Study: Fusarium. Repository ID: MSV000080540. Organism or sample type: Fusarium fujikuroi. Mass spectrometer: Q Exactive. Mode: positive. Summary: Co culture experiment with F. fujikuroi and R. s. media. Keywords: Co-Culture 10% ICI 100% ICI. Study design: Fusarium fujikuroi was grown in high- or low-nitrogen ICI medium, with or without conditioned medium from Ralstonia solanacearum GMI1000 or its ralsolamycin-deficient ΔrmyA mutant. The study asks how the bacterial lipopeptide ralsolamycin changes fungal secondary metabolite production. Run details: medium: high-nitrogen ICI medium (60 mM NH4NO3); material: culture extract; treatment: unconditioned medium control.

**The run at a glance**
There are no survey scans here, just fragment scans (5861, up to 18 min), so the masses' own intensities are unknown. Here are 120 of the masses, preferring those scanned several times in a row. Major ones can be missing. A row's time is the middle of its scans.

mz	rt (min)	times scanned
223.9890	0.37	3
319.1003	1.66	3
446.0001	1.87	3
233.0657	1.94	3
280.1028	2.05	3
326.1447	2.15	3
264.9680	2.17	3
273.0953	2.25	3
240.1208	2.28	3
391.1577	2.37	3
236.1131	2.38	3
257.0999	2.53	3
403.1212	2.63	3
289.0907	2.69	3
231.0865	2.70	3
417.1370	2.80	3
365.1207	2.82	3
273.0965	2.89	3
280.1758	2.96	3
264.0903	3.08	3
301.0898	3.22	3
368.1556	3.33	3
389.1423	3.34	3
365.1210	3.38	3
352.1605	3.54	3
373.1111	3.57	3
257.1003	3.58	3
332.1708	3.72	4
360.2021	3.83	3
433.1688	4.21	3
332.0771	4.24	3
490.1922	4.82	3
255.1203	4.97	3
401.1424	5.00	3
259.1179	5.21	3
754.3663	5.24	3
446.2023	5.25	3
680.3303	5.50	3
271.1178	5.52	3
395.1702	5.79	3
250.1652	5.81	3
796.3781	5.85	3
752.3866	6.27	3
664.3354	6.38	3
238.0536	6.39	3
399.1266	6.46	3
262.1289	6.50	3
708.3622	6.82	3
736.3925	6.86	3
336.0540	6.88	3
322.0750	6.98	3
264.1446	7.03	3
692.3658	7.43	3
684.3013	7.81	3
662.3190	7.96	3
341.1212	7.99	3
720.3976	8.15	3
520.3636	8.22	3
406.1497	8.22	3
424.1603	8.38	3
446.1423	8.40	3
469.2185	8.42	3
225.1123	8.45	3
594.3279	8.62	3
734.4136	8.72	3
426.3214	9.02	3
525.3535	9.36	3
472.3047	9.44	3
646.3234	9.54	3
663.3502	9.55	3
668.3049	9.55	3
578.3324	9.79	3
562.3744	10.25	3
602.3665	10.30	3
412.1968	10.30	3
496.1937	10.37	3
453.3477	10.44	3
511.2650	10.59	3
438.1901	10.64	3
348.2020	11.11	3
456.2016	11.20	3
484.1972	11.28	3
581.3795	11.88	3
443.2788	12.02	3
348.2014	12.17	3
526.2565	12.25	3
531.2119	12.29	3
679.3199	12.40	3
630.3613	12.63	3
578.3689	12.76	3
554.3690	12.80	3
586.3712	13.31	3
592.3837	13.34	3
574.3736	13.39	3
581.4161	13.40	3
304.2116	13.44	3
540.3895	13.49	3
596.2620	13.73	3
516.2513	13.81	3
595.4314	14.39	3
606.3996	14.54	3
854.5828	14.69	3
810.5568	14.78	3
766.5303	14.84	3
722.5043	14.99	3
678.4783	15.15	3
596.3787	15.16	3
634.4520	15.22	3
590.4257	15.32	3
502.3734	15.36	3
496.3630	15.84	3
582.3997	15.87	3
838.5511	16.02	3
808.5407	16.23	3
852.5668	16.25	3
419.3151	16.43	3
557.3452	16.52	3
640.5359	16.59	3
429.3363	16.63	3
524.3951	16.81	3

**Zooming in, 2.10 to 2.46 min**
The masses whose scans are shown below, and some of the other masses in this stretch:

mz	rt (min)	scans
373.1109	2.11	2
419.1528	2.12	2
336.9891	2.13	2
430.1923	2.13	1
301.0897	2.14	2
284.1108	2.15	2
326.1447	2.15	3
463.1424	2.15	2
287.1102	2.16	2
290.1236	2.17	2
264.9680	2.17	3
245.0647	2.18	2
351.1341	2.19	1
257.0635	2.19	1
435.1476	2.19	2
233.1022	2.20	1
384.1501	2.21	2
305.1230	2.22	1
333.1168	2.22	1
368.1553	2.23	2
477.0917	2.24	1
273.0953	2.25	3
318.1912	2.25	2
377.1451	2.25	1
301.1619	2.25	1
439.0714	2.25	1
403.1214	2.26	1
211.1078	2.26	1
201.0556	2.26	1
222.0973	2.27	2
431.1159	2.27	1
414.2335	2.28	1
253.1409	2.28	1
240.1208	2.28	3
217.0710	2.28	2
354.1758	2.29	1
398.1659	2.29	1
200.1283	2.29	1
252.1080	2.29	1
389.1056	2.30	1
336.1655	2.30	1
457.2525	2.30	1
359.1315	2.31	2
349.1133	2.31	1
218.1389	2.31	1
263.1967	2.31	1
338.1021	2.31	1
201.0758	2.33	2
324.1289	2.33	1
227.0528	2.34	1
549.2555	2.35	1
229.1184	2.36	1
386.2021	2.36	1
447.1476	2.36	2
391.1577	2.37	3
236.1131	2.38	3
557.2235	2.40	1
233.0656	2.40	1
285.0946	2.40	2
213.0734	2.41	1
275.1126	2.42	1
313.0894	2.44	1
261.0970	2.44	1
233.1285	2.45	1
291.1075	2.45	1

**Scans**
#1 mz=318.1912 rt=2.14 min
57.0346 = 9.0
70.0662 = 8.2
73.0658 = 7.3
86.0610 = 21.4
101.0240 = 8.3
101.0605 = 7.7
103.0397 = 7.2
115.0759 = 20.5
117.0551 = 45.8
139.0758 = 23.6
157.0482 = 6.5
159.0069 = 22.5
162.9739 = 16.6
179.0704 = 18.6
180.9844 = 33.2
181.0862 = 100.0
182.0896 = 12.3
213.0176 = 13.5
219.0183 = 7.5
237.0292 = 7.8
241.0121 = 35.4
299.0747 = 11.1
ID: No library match. No formula scored well. By mass alone: 117.0551 C5H9O3+, 115.0759 C6H11O2+, 103.0397 C4H7O3+, 101.0605 C5H9O2+, 101.0240 C4H5O3+, 86.0610 C4H8NO+, 73.0658 C4H9O+.

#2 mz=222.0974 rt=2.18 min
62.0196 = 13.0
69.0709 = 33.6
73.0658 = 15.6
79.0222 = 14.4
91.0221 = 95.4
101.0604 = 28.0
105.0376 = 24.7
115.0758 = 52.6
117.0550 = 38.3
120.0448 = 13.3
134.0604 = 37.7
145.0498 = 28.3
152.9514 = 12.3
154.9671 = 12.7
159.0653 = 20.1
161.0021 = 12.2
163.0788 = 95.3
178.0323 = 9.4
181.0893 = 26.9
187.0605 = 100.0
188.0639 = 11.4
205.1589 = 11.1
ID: C8H16NO6+; most likely C8H12O6 as [M+NH4]+. No structure assigned.

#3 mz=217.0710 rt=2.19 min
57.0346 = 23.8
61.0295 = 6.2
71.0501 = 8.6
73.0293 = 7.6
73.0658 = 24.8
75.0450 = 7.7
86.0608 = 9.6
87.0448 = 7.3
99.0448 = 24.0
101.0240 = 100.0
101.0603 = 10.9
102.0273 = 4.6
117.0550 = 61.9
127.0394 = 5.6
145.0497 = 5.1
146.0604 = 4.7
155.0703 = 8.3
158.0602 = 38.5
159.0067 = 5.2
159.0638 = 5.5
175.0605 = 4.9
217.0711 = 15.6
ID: C9H13O6+; most likely C9H12O6 as [M+H]+. No structure assigned. Estimated probability 0.80.
Peak assignments: 57.0346 C3H5O+; 61.0295 C2H5O2+; 71.0501 C4H7O+; 73.0293 C3H5O2+; 73.0658 C4H9O+; 75.0450 C3H7O2+; 87.0448 C4H7O2+; 99.0448 C5H7O2+; 101.0240 C4H5O3+; 101.0603 C5H9O2+; 117.0550 C5H9O3+; 127.0394 C6H7O3+; 145.0497 C6H9O4+; 155.0703 C8H11O3+; 175.0605 C7H11O5+; 217.0711 C9H13O6+ (precursor)

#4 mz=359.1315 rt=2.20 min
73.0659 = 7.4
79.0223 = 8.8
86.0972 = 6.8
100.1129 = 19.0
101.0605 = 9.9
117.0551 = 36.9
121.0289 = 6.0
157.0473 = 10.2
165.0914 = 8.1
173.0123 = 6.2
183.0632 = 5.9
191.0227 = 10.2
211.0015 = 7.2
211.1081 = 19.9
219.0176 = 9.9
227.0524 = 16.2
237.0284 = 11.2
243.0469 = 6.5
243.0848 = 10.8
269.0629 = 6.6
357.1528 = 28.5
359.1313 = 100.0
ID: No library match. No formula scored well. By mass alone: 117.0551 C5H9O3+, 101.0605 C5H9O2+, 100.1129 C6H14N+, 86.0972 C5H12N+.

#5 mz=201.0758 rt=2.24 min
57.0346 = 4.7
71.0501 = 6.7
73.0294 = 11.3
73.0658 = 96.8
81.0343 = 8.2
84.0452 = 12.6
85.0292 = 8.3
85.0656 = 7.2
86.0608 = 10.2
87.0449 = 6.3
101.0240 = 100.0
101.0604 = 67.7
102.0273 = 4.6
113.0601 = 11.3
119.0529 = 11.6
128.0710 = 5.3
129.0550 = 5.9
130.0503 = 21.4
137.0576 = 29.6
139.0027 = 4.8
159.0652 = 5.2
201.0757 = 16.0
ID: The ion is C9H13O5+. Possibly formed in the source. Estimated probability 0.91.
Peak assignments: 57.0346 C3H5O+; 71.0501 C4H7O+; 73.0294 C3H5O2+; 73.0658 C4H9O+; 81.0343 C5H5O+; 85.0292 C4H5O2+; 85.0656 C5H9O+; 87.0449 C4H7O2+; 101.0240 C4H5O3+; 101.0604 C5H9O2+; 113.0601 C6H9O2+; 129.0550 C6H9O3+; 159.0652 C7H11O4+; 201.0757 C9H13O5+ (precursor)

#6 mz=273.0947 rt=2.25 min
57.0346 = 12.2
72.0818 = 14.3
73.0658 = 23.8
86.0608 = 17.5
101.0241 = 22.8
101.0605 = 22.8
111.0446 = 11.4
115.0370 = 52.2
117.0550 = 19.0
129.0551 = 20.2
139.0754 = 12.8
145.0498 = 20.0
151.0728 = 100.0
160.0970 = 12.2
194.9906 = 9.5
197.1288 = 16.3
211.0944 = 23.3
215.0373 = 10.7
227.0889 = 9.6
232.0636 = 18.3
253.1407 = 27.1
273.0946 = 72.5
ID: C10H18NaO7+; most likely C10H18O7 as [M+Na]+. No structure assigned. This ion alone may not settle the call. Estimated probability 0.88.
Peak assignments: 57.0346 C3H5O+; 73.0658 C4H9O+; 101.0241 C4H5O3+; 101.0605 C5H9O2+; 111.0446 C6H7O2+; 115.0370 C3H8NaO3+; 117.0550 C5H9O3+; 129.0551 C6H9O3+; 139.0754 C8H11O2+; 145.0498 C6H9O4+; 151.0728 C7H12NaO2+; 211.0944 C9H16NaO4+; 227.0889 C9H16NaO5+; 273.0946 C10H18NaO7+ (precursor)

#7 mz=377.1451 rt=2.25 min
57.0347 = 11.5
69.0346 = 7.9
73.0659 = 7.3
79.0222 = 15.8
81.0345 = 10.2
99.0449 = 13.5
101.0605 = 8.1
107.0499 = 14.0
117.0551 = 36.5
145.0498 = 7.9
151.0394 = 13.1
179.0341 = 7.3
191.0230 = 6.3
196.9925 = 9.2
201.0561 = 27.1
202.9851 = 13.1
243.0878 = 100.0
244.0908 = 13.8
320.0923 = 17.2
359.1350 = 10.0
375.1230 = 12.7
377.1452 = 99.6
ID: Tentatively Riboflavin, Cc1cc2nc3c(=O)[nH]c(=O)nc-3n(CC(O)C(O)C(O)CO)c2cc1C (C17H20N4O6, [M+H]+). Estimated probability 0.62. Likely class: Pteridines and derivatives.
Peak assignments: 69.0346 C4H5O+; 73.0659 C4H9O+; 81.0345 C5H5O+; 99.0449 C5H7O2+; 101.0605 C5H9O2+; 107.0499 C7H7O+; 117.0551 C5H9O3+; 145.0498 C6H9O4+; 151.0394 C8H7O3+; 179.0341 C9H7O4+; 201.0561 C12H9O3+; 359.1350 C17H19N4O5+; 377.1452 C17H21N4O6+ (precursor)
Structure candidates for C17H20N4O6 [M+H]+, most likely first: Riboflavin, Cc1cc2nc3c(=O)[nH]c(=O)nc-3n(CC(O)C(O)C(O)CO)c2cc1C: 0.62; Cc1ccc2c(nc3c(=O)[nH]c(=O)nc-3n2CC(O)C(O)C(O)CO)c1C: 0.13; Cc1cc2nc(-c3nnco3)c(=O)n(CC(O)C(O)C(O)CO)c2cc1C: 0.04; not listed: 0.21

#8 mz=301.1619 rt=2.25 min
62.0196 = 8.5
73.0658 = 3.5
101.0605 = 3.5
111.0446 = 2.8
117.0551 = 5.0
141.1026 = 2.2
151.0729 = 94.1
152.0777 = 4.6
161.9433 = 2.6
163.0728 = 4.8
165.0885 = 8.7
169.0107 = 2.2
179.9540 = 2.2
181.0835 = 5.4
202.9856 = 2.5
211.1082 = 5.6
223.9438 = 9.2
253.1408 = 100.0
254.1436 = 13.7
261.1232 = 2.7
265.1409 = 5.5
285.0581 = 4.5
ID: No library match. No formula scored well. By mass alone: 117.0551 C5H9O3+.

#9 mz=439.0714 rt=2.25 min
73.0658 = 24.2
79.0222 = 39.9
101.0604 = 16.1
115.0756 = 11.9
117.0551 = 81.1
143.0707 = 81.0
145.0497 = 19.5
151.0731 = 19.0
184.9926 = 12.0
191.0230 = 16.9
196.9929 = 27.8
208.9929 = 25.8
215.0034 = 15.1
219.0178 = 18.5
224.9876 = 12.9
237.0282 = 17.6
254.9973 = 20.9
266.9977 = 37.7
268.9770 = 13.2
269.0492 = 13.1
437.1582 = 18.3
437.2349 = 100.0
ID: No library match. No formula scored well. By mass alone: 117.0551 C5H9O3+, 115.0756 C6H11O2+, 101.0604 C5H9O2+, 73.0658 C4H9O+.

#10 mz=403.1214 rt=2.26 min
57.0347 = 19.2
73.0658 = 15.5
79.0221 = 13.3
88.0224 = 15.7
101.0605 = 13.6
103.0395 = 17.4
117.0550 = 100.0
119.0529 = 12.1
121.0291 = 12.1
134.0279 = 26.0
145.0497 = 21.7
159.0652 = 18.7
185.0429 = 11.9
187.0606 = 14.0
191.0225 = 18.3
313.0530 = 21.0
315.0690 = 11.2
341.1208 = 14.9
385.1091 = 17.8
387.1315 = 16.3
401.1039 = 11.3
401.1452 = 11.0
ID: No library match. No formula scored well. By mass alone: 117.0550 C5H9O3+, 103.0395 C4H7O3+, 101.0605 C5H9O2+.

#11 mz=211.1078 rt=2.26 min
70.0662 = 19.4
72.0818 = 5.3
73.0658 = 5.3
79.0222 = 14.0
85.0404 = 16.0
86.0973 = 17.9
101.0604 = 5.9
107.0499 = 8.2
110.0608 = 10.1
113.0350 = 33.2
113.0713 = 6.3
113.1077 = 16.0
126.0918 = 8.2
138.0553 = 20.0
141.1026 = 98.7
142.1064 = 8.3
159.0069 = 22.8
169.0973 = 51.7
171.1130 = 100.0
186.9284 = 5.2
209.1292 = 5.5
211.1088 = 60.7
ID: The ion is C10H15N2O3+. This ion alone may not settle the call. Estimated probability 0.94.
Peak assignments: 70.0662 C4H8N+; 72.0818 C4H10N+; 73.0658 C4H9O+; 85.0404 C3H5N2O+; 86.0973 C5H12N+; 101.0604 C5H9O2+; 107.0499 C7H7O+; 110.0608 C6H8NO+; 113.0350 C4H5N2O2+; 113.0713 C5H9N2O+; 113.1077 C6H13N2+; 126.0918 C7H12NO+; 138.0553 C7H8NO2+; 141.1026 C7H13N2O+; 169.0973 C8H13N2O2+; 211.1088 C10H15N2O3+ (precursor)

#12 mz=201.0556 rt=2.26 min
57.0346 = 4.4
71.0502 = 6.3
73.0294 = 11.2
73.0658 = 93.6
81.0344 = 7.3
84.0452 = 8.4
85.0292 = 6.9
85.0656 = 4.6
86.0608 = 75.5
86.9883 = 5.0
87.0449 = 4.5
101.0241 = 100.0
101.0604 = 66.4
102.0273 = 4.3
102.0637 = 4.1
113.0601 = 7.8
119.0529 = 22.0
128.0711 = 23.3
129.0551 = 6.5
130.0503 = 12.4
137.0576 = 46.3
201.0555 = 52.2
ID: Ion formula probably C12H9O3+. Possibly formed in the source.

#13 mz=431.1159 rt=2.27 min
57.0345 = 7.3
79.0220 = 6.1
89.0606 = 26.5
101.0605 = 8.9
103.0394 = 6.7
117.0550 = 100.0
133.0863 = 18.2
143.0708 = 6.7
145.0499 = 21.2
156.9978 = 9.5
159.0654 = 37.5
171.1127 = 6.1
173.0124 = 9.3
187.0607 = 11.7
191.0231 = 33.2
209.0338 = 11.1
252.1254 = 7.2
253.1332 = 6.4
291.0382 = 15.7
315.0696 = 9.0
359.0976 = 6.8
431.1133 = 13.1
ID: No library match. No formula scored well. By mass alone: 133.0863 C6H13O3+, 117.0550 C5H9O3+, 103.0394 C4H7O3+, 101.0605 C5H9O2+, 89.0606 C4H9O2+.

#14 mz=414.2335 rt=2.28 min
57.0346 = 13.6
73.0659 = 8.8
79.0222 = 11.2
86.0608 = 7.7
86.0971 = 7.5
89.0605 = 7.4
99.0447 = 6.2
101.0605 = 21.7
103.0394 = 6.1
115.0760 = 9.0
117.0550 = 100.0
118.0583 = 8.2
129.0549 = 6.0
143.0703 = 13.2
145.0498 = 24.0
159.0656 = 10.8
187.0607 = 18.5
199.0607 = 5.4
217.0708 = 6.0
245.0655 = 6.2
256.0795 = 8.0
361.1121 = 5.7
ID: Ion formula probably C17H36NO10+. Estimated probability 0.72.
Peak assignments: 73.0659 C4H9O+; 89.0605 C4H9O2+; 99.0447 C5H7O2+; 101.0605 C5H9O2+; 103.0394 C4H7O3+; 115.0760 C6H11O2+; 117.0550 C5H9O3+; 129.0549 C6H9O3+; 145.0498 C6H9O4+; 159.0656 C7H11O4+; 187.0607 C8H11O5+; 199.0607 C9H11O5+; 217.0708 C9H13O6+

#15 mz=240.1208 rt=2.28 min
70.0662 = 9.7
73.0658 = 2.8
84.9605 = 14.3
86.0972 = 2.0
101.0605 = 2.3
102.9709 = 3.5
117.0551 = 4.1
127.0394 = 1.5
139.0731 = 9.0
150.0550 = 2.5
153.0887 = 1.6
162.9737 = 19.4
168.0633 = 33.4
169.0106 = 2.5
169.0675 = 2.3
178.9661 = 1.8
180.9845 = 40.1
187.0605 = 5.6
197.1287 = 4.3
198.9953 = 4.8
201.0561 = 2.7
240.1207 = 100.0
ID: The ion is C10H19NNaO4+. This ion alone may not settle the call.

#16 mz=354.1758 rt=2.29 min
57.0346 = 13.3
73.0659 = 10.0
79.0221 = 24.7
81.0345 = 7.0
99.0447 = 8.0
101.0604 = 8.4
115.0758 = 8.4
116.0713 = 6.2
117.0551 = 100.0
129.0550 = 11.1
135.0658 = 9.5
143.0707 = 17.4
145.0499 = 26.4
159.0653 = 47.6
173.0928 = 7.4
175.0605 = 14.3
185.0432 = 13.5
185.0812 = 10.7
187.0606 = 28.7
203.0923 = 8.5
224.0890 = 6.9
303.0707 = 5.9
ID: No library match. Tentative formulas, best first: C14H28NO9+ 0.56. If C14H28NO9+: fragment formulas: 203.0923 C9H15O5+, 187.0606 C8H11O5+, 185.0812 C9H13O4+, 175.0605 C7H11O5+, 159.0653 C7H11O4+, 145.0499 C6H9O4+, 135.0658 C5H11O4+, 129.0550 C6H9O3+, 117.0551 C5H9O3+, 115.0758 C6H11O2+, 101.0604 C5H9O2+, 99.0447 C5H7O2+, 81.0345 C5H5O+, 73.0659 C4H9O+, 57.0346 C3H5O+.

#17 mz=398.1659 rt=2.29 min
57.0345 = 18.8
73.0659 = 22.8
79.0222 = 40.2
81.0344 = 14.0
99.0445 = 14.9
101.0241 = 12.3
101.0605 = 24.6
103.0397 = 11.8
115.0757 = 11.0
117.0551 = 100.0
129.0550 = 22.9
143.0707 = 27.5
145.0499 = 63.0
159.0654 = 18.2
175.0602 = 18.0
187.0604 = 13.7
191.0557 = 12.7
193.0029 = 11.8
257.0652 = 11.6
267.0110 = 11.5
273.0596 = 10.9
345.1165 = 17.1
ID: Ion formula probably C15H28NO11+. Estimated probability 0.75.
Peak assignments: 57.0345 C3H5O+; 73.0659 C4H9O+; 81.0344 C5H5O+; 99.0445 C5H7O2+; 101.0241 C4H5O3+; 101.0605 C5H9O2+; 103.0397 C4H7O3+; 115.0757 C6H11O2+; 117.0551 C5H9O3+; 129.0550 C6H9O3+; 145.0499 C6H9O4+; 159.0654 C7H11O4+; 175.0602 C7H11O5+; 187.0604 C8H11O5+; 191.0557 C7H11O6+

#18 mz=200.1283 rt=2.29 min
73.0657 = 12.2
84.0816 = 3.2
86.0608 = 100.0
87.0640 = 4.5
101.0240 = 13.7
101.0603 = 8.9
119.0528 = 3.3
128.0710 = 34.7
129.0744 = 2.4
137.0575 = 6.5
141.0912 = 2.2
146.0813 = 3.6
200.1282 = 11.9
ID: Ion formula probably C10H18NO3+. Estimated probability 0.65.
Peak assignments: 73.0657 C4H9O+; 86.0608 C4H8NO+; 101.0240 C4H5O3+; 101.0603 C5H9O2+; 128.0710 C6H10NO2+; 200.1282 C10H18NO3+ (precursor)

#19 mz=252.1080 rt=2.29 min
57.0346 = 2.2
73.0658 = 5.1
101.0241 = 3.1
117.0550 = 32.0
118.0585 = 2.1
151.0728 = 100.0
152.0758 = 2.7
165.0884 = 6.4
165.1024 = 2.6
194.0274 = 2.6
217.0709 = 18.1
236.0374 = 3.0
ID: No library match. No formula scored well. Precursor loses H2O + NH3 to 217.0709. By mass alone: 117.0550 C5H9O3+.

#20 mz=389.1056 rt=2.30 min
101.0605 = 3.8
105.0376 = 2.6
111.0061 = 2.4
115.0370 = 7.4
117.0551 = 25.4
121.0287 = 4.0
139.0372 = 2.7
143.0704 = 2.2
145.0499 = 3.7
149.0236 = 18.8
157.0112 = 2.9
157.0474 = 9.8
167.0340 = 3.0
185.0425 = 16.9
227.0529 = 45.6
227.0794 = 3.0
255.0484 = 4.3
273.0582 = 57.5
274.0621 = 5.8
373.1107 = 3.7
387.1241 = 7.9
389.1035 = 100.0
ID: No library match. Tentative formulas, best first: C14H22NaO11+ 0.32. Precursor loses C6H10O5 to 227.0529. By mass alone: 117.0551 C5H9O3+, 101.0605 C5H9O2+.

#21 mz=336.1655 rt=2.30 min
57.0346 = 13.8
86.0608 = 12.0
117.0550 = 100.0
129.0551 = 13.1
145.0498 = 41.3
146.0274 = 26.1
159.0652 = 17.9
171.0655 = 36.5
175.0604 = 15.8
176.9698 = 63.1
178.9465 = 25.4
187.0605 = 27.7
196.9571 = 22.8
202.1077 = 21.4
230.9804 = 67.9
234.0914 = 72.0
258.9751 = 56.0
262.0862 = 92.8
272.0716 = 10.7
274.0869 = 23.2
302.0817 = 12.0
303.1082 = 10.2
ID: Ion formula probably C14H26NO8+. Much of the strong signal is not assigned to this ion.

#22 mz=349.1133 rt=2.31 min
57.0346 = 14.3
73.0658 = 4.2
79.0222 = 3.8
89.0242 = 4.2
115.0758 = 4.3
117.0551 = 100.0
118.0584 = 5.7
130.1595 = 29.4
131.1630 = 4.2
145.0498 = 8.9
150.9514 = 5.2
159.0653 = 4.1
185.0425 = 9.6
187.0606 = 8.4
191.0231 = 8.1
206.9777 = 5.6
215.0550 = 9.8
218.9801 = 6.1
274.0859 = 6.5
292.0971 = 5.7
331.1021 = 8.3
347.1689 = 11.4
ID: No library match. No formula scored well. By mass alone: 130.1595 C8H20N+, 117.0551 C5H9O3+.

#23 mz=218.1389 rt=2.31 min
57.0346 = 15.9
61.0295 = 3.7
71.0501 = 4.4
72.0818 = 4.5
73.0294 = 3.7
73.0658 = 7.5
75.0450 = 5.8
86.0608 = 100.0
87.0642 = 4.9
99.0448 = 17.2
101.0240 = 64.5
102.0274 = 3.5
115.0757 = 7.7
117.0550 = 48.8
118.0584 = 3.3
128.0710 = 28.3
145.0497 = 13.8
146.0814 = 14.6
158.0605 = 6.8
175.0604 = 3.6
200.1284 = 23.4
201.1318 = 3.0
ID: The ion is C10H20NO4+. Estimated probability 1.00.
Peak assignments: 57.0346 C3H5O+; 71.0501 C4H7O+; 72.0818 C4H10N+; 73.0658 C4H9O+; 75.0450 C3H7O2+; 86.0608 C4H8NO+; 99.0448 C5H7O2+; 101.0240 C4H5O3+; 115.0757 C6H11O2+; 117.0550 C5H9O3+; 128.0710 C6H10NO2+; 145.0497 C6H9O4+; 146.0814 C6H12NO3+; 200.1284 C10H18NO3+

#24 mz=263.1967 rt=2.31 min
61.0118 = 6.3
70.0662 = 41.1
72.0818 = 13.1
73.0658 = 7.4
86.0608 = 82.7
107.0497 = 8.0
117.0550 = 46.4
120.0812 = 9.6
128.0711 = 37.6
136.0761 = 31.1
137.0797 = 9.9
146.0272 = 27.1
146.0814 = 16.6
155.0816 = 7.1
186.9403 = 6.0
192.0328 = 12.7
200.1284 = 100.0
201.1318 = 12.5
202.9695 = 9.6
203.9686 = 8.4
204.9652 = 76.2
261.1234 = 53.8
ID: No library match. No formula scored well. By mass alone: 146.0814 C6H12NO3+, 117.0550 C5H9O3+, 86.0608 C4H8NO+.

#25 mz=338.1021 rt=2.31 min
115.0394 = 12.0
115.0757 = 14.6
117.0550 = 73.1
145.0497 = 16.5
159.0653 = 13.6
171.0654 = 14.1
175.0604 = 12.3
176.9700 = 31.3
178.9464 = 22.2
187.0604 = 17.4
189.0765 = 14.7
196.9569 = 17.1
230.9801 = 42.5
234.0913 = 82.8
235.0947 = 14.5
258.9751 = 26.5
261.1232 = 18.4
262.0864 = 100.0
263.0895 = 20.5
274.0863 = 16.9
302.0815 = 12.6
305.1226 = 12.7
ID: C19H16NO5+; most likely C19H15NO5 as [M+H]+. No structure assigned. Estimated probability 0.87.
Peak assignments: 115.0394 C5H7O3+; 117.0550 C5H9O3+; 145.0497 C6H9O4+; 234.0913 C16H12NO+; 262.0864 C17H12NO2+; 274.0863 C18H12NO2+; 302.0815 C19H12NO3+

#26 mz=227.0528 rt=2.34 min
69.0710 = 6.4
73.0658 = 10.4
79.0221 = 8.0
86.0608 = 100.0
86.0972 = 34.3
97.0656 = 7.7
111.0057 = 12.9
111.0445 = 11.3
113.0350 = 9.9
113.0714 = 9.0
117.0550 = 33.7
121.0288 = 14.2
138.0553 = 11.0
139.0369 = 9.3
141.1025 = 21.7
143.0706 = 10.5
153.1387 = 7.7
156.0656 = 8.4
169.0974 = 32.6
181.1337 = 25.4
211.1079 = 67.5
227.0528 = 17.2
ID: Elutes with scan 2, and together they fit one molecule, C8H12O6, as [M+NH4]+ there and [M+Na]+ here. Without that clue: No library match. No formula scored well. By mass alone: 117.0550 C5H9O3+, 111.0445 C6H7O2+, 97.0656 C6H9O+.

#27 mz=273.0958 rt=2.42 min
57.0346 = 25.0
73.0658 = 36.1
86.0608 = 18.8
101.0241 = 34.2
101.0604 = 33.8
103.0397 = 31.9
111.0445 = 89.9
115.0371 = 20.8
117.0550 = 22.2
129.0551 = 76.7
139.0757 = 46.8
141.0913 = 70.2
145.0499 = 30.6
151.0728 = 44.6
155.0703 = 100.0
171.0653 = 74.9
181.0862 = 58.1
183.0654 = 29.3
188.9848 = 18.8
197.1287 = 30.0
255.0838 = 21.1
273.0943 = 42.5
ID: Ion formula probably C12H17O7+. This ion alone may not settle the call. Estimated probability 0.80.
Peak assignments: 57.0346 C3H5O+; 73.0658 C4H9O+; 101.0241 C4H5O3+; 101.0604 C5H9O2+; 103.0397 C4H7O3+; 111.0445 C6H7O2+; 117.0550 C5H9O3+; 129.0551 C6H9O3+; 139.0757 C8H11O2+; 141.0913 C8H13O2+; 145.0499 C6H9O4+; 155.0703 C8H11O3+; 171.0653 C8H11O4+; 181.0862 C10H13O3+; 183.0654 C9H11O4+; 273.0943 C12H17O7+ (precursor)

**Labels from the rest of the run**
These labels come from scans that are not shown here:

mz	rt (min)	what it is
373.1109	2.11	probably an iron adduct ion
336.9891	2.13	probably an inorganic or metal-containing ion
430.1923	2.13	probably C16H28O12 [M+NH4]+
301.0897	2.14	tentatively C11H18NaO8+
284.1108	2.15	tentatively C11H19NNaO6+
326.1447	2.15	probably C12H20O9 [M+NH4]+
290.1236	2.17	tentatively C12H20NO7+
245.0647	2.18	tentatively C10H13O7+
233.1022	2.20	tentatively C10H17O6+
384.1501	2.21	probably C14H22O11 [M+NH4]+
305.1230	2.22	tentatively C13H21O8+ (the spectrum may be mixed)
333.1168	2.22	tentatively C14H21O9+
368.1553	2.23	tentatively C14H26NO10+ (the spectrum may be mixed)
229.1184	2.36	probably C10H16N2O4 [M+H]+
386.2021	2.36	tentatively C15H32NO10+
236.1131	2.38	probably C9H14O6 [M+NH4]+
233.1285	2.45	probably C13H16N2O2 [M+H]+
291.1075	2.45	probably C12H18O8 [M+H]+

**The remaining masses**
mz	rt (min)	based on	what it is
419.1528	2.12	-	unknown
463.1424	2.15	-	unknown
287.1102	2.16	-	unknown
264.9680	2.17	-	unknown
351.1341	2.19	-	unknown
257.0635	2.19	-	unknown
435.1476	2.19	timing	probably [M+Na]+ of the molecule that gives 430.1923 (C16H28O12)
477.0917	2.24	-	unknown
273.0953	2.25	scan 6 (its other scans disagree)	probably C10H18O7 [M+Na]+
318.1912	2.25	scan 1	unknown
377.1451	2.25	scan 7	tentatively Riboflavin, C17H20N4O6 [M+H]+
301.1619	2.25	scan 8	unknown
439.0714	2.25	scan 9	unknown
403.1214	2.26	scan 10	unknown
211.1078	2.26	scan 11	probably C10H15N2O3+
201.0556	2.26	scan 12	tentatively C12H9O3+
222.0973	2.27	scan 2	probably C8H12O6 [M+NH4]+
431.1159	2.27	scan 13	unknown
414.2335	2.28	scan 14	tentatively C17H36NO10+
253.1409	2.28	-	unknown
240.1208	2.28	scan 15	probably C10H19NNaO4+
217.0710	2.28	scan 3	probably C9H12O6 [M+H]+
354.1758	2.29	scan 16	unknown
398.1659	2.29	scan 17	tentatively C15H28NO11+
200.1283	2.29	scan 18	tentatively C10H18NO3+
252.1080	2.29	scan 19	unknown
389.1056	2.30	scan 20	unknown
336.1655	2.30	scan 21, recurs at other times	tentatively C14H26NO8+ (the spectrum may be mixed) (perhaps background, or a peak's tail)
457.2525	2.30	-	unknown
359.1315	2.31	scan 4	unknown
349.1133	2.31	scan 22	unknown
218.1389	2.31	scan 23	C10H20NO4+
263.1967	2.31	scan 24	unknown
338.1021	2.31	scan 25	probably C19H15NO5 [M+H]+
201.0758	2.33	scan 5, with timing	probably [M+H-H2O]+ of the molecule that gives 236.1131 (C9H14O6)
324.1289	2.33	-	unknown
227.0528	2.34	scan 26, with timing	probably [M+Na]+ of the molecule that gives 222.0973 (C8H12O6)
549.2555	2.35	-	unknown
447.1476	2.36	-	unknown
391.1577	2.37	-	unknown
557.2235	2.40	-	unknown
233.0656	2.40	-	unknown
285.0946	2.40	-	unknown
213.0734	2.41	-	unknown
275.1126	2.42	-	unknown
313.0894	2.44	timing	probably [M+Na]+ of the molecule that gives 291.1075 (C12H18O8)
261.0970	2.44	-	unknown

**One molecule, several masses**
- At 2.13 min, 2 masses probably come from one molecule, C16H28O12: 430.1923 [M+NH4]+ and 435.1476 [M+Na]+.
- At 2.27 min, 2 masses probably come from one molecule, C8H12O6: 222.0973 [M+NH4]+ and 227.0528 [M+Na]+.
- At 2.38 min, 2 masses probably come from one molecule, C9H14O6: 236.1131 [M+NH4]+ and 201.0758 [M+H-H2O]+.
- At 2.45 min, 2 masses probably come from one molecule, C12H18O8: 291.1075 [M+H]+ and 313.0894 [M+Na]+.